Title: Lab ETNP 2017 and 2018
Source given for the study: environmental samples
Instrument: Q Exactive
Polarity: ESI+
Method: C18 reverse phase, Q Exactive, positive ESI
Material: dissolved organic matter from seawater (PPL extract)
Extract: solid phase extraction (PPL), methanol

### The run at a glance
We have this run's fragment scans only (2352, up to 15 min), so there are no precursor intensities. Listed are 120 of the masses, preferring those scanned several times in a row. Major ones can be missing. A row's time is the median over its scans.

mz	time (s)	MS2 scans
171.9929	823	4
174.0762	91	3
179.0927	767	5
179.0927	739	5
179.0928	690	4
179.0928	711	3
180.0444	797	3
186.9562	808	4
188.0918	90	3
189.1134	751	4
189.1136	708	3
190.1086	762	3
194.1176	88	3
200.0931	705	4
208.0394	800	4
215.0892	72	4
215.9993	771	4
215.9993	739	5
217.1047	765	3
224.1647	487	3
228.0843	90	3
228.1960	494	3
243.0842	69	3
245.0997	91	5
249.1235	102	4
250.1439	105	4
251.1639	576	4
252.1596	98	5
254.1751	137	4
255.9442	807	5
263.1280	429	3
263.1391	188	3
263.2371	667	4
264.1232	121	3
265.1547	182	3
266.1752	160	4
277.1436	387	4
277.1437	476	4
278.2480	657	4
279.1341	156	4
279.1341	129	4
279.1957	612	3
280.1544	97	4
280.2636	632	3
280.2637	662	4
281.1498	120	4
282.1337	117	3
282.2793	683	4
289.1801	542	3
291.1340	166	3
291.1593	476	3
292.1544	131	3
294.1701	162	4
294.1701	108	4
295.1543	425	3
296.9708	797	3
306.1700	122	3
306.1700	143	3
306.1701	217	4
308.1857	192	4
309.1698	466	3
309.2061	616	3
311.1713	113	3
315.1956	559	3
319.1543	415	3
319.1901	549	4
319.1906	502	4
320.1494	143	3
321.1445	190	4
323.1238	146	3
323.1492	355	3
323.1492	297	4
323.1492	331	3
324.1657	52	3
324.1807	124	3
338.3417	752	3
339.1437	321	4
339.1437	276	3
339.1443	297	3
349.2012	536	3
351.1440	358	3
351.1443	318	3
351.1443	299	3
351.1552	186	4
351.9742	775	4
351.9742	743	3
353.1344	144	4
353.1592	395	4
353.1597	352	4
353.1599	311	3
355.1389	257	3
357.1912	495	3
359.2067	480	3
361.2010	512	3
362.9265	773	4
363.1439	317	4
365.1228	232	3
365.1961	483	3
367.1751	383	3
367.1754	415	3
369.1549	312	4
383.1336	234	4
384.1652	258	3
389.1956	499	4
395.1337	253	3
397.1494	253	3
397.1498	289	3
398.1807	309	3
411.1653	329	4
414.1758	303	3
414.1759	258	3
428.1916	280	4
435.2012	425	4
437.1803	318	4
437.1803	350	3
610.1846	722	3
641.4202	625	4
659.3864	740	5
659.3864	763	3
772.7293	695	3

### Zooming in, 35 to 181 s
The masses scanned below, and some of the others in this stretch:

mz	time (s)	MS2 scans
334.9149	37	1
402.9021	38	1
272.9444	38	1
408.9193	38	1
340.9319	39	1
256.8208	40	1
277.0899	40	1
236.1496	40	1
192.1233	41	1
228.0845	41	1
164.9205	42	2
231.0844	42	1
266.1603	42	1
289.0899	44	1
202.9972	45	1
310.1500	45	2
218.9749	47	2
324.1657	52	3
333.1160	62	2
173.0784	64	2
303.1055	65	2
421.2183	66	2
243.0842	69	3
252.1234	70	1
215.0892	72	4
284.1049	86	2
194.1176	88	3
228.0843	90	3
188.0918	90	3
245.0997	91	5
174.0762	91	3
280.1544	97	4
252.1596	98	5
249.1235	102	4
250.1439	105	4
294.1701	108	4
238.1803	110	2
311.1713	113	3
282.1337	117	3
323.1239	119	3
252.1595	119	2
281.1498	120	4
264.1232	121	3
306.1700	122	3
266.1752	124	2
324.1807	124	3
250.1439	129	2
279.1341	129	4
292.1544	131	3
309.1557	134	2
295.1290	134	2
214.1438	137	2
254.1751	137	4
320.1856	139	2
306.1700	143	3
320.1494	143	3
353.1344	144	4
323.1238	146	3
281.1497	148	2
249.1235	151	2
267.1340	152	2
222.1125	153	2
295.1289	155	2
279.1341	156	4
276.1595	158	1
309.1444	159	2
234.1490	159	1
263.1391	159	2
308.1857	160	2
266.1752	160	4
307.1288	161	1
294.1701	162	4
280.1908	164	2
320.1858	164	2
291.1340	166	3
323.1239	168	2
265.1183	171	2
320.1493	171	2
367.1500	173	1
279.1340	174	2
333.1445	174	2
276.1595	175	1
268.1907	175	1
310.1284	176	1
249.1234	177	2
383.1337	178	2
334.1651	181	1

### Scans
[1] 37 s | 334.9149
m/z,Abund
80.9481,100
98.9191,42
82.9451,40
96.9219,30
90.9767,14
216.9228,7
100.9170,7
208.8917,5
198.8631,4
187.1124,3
Likely inorganic or metal-containing ion.

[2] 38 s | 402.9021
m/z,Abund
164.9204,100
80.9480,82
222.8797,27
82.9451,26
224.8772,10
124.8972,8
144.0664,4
Likely inorganic or metal-containing ion.

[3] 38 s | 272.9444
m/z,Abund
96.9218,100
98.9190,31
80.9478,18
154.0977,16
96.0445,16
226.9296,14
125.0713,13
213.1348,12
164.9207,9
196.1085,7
Likely inorganic or metal-containing ion.

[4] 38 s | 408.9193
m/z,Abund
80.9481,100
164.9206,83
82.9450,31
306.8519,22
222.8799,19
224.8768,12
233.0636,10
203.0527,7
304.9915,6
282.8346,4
Likely inorganic or metal-containing ion.

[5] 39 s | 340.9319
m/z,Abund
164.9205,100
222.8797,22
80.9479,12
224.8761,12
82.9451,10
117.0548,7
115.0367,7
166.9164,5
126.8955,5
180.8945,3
Likely inorganic or metal-containing ion.

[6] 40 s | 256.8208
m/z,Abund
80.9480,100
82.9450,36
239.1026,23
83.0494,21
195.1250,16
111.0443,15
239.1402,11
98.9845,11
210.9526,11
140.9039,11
No annotation.

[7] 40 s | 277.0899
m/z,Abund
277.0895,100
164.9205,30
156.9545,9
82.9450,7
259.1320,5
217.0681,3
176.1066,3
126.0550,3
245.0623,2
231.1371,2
Fragments with one fitting formula: 126.0550 C6H8NO2+.

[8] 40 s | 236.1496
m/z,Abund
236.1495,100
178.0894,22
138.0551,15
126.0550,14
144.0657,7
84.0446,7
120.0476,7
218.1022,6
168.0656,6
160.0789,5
No confident match or formula.

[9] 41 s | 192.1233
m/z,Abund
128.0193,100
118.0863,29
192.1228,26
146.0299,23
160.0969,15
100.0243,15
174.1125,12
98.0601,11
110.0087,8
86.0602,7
Ion formula probably C8H18NO4+. Much of the strong signal is not assigned to this ion.

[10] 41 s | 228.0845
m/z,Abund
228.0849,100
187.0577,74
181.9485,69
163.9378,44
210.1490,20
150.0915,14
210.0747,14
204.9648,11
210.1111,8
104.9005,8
Ion formula probably C8H15NNaO5+. A better scan would help confirm this.

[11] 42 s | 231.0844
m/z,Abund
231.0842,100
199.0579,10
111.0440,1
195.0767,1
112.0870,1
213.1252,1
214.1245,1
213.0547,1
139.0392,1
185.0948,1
Ion formula probably C8H16NaO6+.
Peaks:
- 111.0440: C6H7O2+
- 139.0392: C7H7O3+
- 199.0579: C7H12NaO5+ (loss of CH4O)
- 231.0842: C8H16NaO6+ precursor

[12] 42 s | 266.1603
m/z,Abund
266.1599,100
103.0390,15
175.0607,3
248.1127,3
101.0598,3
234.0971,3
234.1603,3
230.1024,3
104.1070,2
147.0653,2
Ranked ion formulas (unconfirmed): C11H24NO6+ 0.14. Precursor loses C6H10O5 to 104.1070. Fragments with one fitting formula: 147.0653 C6H11O4+, 104.1070 C5H14NO+, 103.0390 C4H7O3+, 101.0598 C5H9O2+.

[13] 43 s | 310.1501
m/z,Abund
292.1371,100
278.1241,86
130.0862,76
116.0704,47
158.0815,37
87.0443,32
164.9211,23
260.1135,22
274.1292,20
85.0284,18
Ion C12H24NO8+, likely [M+H]+ of C12H23NO8; structure open.
Peaks:
- 85.0284: C4H5O2+
- 87.0443: C4H7O2+
- 116.0704: C5H10NO2+
- 130.0862: C6H12NO2+
- 158.0815: C7H12NO3+
- 260.1135: C11H18NO6+
- 274.1292: C12H20NO6+ (loss of 2 H2O)
- 278.1241: C11H20NO7+ (loss of CH4O)

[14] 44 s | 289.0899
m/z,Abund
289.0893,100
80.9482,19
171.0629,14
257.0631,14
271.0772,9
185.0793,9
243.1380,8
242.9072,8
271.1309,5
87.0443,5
Precursor loses CH4O to 257.0631. Fragments with one fitting formula: 87.0443 C4H7O2+.

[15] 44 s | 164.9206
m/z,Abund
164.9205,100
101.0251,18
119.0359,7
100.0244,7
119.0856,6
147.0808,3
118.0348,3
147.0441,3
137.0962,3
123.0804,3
No annotation.

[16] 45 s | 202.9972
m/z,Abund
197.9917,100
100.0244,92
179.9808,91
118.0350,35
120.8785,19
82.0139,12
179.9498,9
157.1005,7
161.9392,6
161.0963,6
Likely magnesium adduct ion: MgC4H7N2O4S+.

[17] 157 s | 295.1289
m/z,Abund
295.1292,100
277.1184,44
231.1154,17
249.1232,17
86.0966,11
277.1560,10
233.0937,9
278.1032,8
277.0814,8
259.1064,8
The ion is C14H19N2O5+.
Peaks:
- 86.0966: C5H12N+
- 249.1232: C13H17N2O3+ (loss of CH2O2)
- 277.1184: C14H17N2O4+ (loss of H2O)
- 278.1032: C14H16NO5+ (loss of NH3)
- 295.1292: C14H19N2O5+ precursor

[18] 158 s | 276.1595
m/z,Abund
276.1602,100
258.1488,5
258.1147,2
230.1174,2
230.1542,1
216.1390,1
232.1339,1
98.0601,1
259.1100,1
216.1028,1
The ion is C16H22NO3+.
Peaks:
- 98.0601: C5H8NO+
- 216.1028: C13H14NO2+ (loss of C3H8O)
- 216.1390: C14H18NO+ (loss of C2H4O2)
- 230.1174: C14H16NO2+ (loss of C2H6O)
- 230.1542: C15H20NO+ (loss of CH2O2)
- 232.1339: C14H18NO2+ (loss of C2H4O)
- 258.1488: C16H20NO2+ (loss of H2O)
- 276.1602: C16H22NO3+ precursor
Ranked candidates for C16H21NO3 [M+H]+:
- O=C1CC2=C(CCCN3CCC4=CCC(O)CC423)CO1: 11%
- Annotine, CC12CC34C5CCCN3CC=CC4(O)C1CC5OC2=O: 5%
- Annotinine, CC1CC23C4CCCN2CC2OC2C13C1CC4OC1=O: 5%
- other: 79%

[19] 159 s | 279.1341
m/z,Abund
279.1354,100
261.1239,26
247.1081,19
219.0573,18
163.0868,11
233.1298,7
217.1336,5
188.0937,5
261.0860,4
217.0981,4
The ion is C14H19N2O4+.
Peaks:
- 163.0868: C9H11N2O+
- 188.0937: C11H12N2O+•
- 217.0981: C12H13N2O2+ (loss of C2H6O2)
- 217.1336: C13H17N2O+ (loss of CH2O3)
- 247.1081: C13H15N2O3+ (loss of CH4O)
- 261.1239: C14H17N2O3+ (loss of H2O)
- 279.1354: C14H19N2O4+ precursor

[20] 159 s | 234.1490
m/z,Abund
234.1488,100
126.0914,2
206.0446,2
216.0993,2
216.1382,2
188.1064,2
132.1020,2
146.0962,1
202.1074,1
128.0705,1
The ion is C14H20NO2+.
Peaks:
- 126.0914: C7H12NO+
- 128.0705: C6H10NO2+
- 132.1020: C6H14NO2+
- 146.0962: C10H12N+ (loss of C4H8O2)
- 188.1064: C12H14NO+ (loss of C2H6O)
- 216.1382: C14H18NO+ (loss of H2O)
- 234.1488: C14H20NO2+ precursor

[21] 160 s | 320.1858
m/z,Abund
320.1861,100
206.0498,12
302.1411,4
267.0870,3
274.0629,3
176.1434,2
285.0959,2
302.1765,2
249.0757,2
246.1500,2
The ion is C18H26NO4+. A better scan would help confirm this.

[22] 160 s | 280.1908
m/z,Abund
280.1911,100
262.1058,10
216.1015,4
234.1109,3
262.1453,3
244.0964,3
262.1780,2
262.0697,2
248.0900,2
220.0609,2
Ion formula probably C16H26NO3+. A better scan would help confirm this.

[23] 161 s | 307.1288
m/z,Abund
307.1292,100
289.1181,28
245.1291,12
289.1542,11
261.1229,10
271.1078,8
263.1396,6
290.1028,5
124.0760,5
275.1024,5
The ion is C15H19N2O5+.
Peaks:
- 124.0760: C7H10NO+
- 245.1291: C14H17N2O2+ (loss of CH2O3)
- 261.1229: C14H17N2O3+ (loss of CH2O2)
- 263.1396: C14H19N2O3+ (loss of CO2)
- 271.1078: C15H15N2O3+ (loss of 2 H2O)
- 275.1024: C14H15N2O4+ (loss of CH4O)
- 289.1181: C15H17N2O4+ (loss of H2O)
- 290.1028: C15H16NO5+ (loss of NH3)
- 307.1292: C15H19N2O5+ precursor

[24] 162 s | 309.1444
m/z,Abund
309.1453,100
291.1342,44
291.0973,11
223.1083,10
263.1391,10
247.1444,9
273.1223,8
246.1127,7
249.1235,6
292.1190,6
The ion is C15H21N2O5+.
Peaks:
- 223.1083: C11H15N2O3+ (loss of C4H6O2)
- 246.1127: C14H16NO3+ (loss of CH5NO2)
- 247.1444: C14H19N2O2+ (loss of CH2O3)
- 249.1235: C13H17N2O3+ (loss of C2H4O2)
- 263.1391: C14H19N2O3+ (loss of CH2O2)
- 291.1342: C15H19N2O4+ (loss of H2O)
- 292.1190: C15H18NO5+ (loss of NH3)
- 309.1453: C15H21N2O5+ precursor

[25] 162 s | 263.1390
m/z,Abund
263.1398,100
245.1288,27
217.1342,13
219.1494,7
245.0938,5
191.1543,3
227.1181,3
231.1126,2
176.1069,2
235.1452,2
The ion is C14H19N2O3+.
Peaks:
- 176.1069: C11H14NO+ (loss of C3H5NO2)
- 191.1543: C12H19N2+ (loss of C2O3)
- 217.1342: C13H17N2O+ (loss of CH2O2)
- 219.1494: C13H19N2O+ (loss of CO2)
- 227.1181: C14H15N2O+ (loss of 2 H2O)
- 231.1126: C13H15N2O2+ (loss of CH4O)
- 235.1452: C13H19N2O2+ (loss of CO)
- 245.1288: C14H17N2O2+ (loss of H2O)
- 263.1398: C14H19N2O3+ precursor

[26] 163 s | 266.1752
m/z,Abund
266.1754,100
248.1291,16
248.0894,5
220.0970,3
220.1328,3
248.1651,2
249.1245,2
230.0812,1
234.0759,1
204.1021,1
Ion formula probably C15H24NO3+.

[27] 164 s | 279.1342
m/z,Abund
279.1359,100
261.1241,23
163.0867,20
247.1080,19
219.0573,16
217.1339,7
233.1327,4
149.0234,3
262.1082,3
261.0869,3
The ion is C14H19N2O4+.
Peaks:
- 149.0234: C8H5O3+
- 163.0867: C9H11N2O+
- 217.1339: C13H17N2O+ (loss of CH2O3)
- 247.1080: C13H15N2O3+ (loss of CH4O)
- 261.1241: C14H17N2O3+ (loss of H2O)
- 262.1082: C14H16NO4+ (loss of NH3)
- 279.1359: C14H19N2O4+ precursor

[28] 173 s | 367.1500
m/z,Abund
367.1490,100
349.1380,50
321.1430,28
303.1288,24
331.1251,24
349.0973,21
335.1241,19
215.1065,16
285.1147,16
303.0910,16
Ion formula probably C17H23N2O7+. A better scan would help confirm this.
Peaks:
- 215.1065: C14H15O2+
- 335.1241: C16H19N2O6+ (loss of CH4O)
- 367.1490: C17H23N2O7+ precursor

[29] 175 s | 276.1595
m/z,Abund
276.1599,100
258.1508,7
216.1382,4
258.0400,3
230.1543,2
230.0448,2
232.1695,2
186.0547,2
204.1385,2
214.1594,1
Ion formula probably C16H22NO3+.

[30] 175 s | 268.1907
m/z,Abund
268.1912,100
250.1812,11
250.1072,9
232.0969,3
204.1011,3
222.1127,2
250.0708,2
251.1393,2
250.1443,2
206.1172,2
Ion formula probably C15H26NO3+.

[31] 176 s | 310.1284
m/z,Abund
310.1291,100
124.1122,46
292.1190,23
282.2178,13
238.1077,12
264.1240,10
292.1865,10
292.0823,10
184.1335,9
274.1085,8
The ion is C15H20NO6+. A better scan would help confirm this.
Peaks:
- 124.1122: C8H14N+
- 238.1077: C12H16NO4+ (loss of C3H4O2)
- 264.1240: C14H18NO4+ (loss of CH2O2)
- 274.1085: C15H16NO4+ (loss of 2 H2O)
- 292.1190: C15H18NO5+ (loss of H2O)
- 310.1291: C15H20NO6+ precursor

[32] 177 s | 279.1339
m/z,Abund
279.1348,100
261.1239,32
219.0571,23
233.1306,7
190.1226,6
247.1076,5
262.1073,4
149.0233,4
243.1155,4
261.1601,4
Ion formula probably C14H19N2O4+. A better scan would help confirm this.
Peaks:
- 149.0233: C8H5O3+
- 190.1226: C12H16NO+ (loss of C2H3NO3)
- 247.1076: C13H15N2O3+ (loss of CH4O)
- 261.1239: C14H17N2O3+ (loss of H2O)
- 262.1073: C14H16NO4+ (loss of NH3)
- 279.1348: C14H19N2O4+ precursor

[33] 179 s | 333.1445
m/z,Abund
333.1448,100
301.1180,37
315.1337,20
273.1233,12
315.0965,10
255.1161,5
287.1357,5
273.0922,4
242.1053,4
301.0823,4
Ion C17H21N2O5+, likely [M+H]+ of C17H20N2O5; structure open.
Peaks:
- 242.1053: C14H14N2O2+•
- 273.1233: C15H17N2O3+ (loss of C2H4O2)
- 301.1180: C16H17N2O4+ (loss of CH4O)
- 315.1337: C17H19N2O4+ (loss of H2O)
- 333.1448: C17H21N2O5+ precursor

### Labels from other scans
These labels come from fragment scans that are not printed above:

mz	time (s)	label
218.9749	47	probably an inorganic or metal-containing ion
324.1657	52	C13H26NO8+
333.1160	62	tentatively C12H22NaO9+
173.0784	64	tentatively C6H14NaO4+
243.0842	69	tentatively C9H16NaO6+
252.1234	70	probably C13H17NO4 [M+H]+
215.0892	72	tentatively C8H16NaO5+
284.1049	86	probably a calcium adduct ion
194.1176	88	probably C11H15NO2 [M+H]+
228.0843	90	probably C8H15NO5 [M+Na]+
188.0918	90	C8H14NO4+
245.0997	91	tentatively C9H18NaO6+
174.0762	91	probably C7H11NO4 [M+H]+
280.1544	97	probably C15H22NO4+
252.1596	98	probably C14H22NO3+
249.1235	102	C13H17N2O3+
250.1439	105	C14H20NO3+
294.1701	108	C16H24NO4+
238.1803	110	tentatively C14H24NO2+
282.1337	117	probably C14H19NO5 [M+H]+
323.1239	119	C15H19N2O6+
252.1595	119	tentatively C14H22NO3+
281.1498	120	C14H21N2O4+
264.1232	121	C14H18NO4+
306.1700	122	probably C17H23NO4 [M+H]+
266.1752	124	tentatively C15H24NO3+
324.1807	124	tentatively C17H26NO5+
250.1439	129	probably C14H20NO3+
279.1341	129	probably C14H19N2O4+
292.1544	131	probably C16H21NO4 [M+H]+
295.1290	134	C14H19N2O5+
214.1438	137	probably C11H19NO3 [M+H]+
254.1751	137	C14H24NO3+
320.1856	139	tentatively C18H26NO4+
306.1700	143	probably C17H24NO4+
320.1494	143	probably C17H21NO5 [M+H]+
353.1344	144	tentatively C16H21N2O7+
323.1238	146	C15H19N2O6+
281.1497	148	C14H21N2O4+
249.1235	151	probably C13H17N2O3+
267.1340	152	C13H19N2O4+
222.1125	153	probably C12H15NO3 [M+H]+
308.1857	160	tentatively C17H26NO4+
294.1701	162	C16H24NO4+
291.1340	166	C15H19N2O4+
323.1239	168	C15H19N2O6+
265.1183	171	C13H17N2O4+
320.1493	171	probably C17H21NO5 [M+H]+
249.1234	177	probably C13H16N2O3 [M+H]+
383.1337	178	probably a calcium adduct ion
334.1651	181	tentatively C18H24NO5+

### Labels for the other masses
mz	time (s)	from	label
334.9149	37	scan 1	probably an inorganic or metal-containing ion
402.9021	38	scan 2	probably an inorganic or metal-containing ion
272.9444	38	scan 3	probably an inorganic or metal-containing ion
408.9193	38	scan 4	probably an inorganic or metal-containing ion
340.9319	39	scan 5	probably an inorganic or metal-containing ion
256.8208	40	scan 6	unassigned
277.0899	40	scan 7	unassigned
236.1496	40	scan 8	unassigned
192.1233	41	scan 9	tentatively C8H18NO4+ (the spectrum may be mixed)
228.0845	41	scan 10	tentatively C8H15NNaO5+
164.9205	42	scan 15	unassigned
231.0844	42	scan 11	tentatively C8H16NaO6+
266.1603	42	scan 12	unassigned
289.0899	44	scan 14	unassigned
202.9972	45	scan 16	probably a magnesium adduct ion
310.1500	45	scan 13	probably C12H23NO8 [M+H]+
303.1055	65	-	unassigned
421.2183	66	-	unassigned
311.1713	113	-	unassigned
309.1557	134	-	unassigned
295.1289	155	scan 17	C14H19N2O5+
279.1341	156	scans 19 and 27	C14H19N2O4+
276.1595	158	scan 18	C16H22NO3+
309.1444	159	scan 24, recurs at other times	C15H21N2O5+ (perhaps background, or a peak's tail)
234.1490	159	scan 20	C14H20NO2+
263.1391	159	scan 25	C14H19N2O3+
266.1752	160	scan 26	tentatively C15H24NO3+
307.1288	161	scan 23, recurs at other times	C15H19N2O5+ (perhaps background, or a peak's tail)
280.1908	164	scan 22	tentatively C16H26NO3+
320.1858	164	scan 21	probably C18H26NO4+
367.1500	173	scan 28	tentatively C17H23N2O7+
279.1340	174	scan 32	tentatively C14H19N2O4+
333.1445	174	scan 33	probably C17H20N2O5 [M+H]+
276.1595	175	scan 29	tentatively C16H22NO3+
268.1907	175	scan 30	tentatively C15H26NO3+
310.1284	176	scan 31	probably C15H20NO6+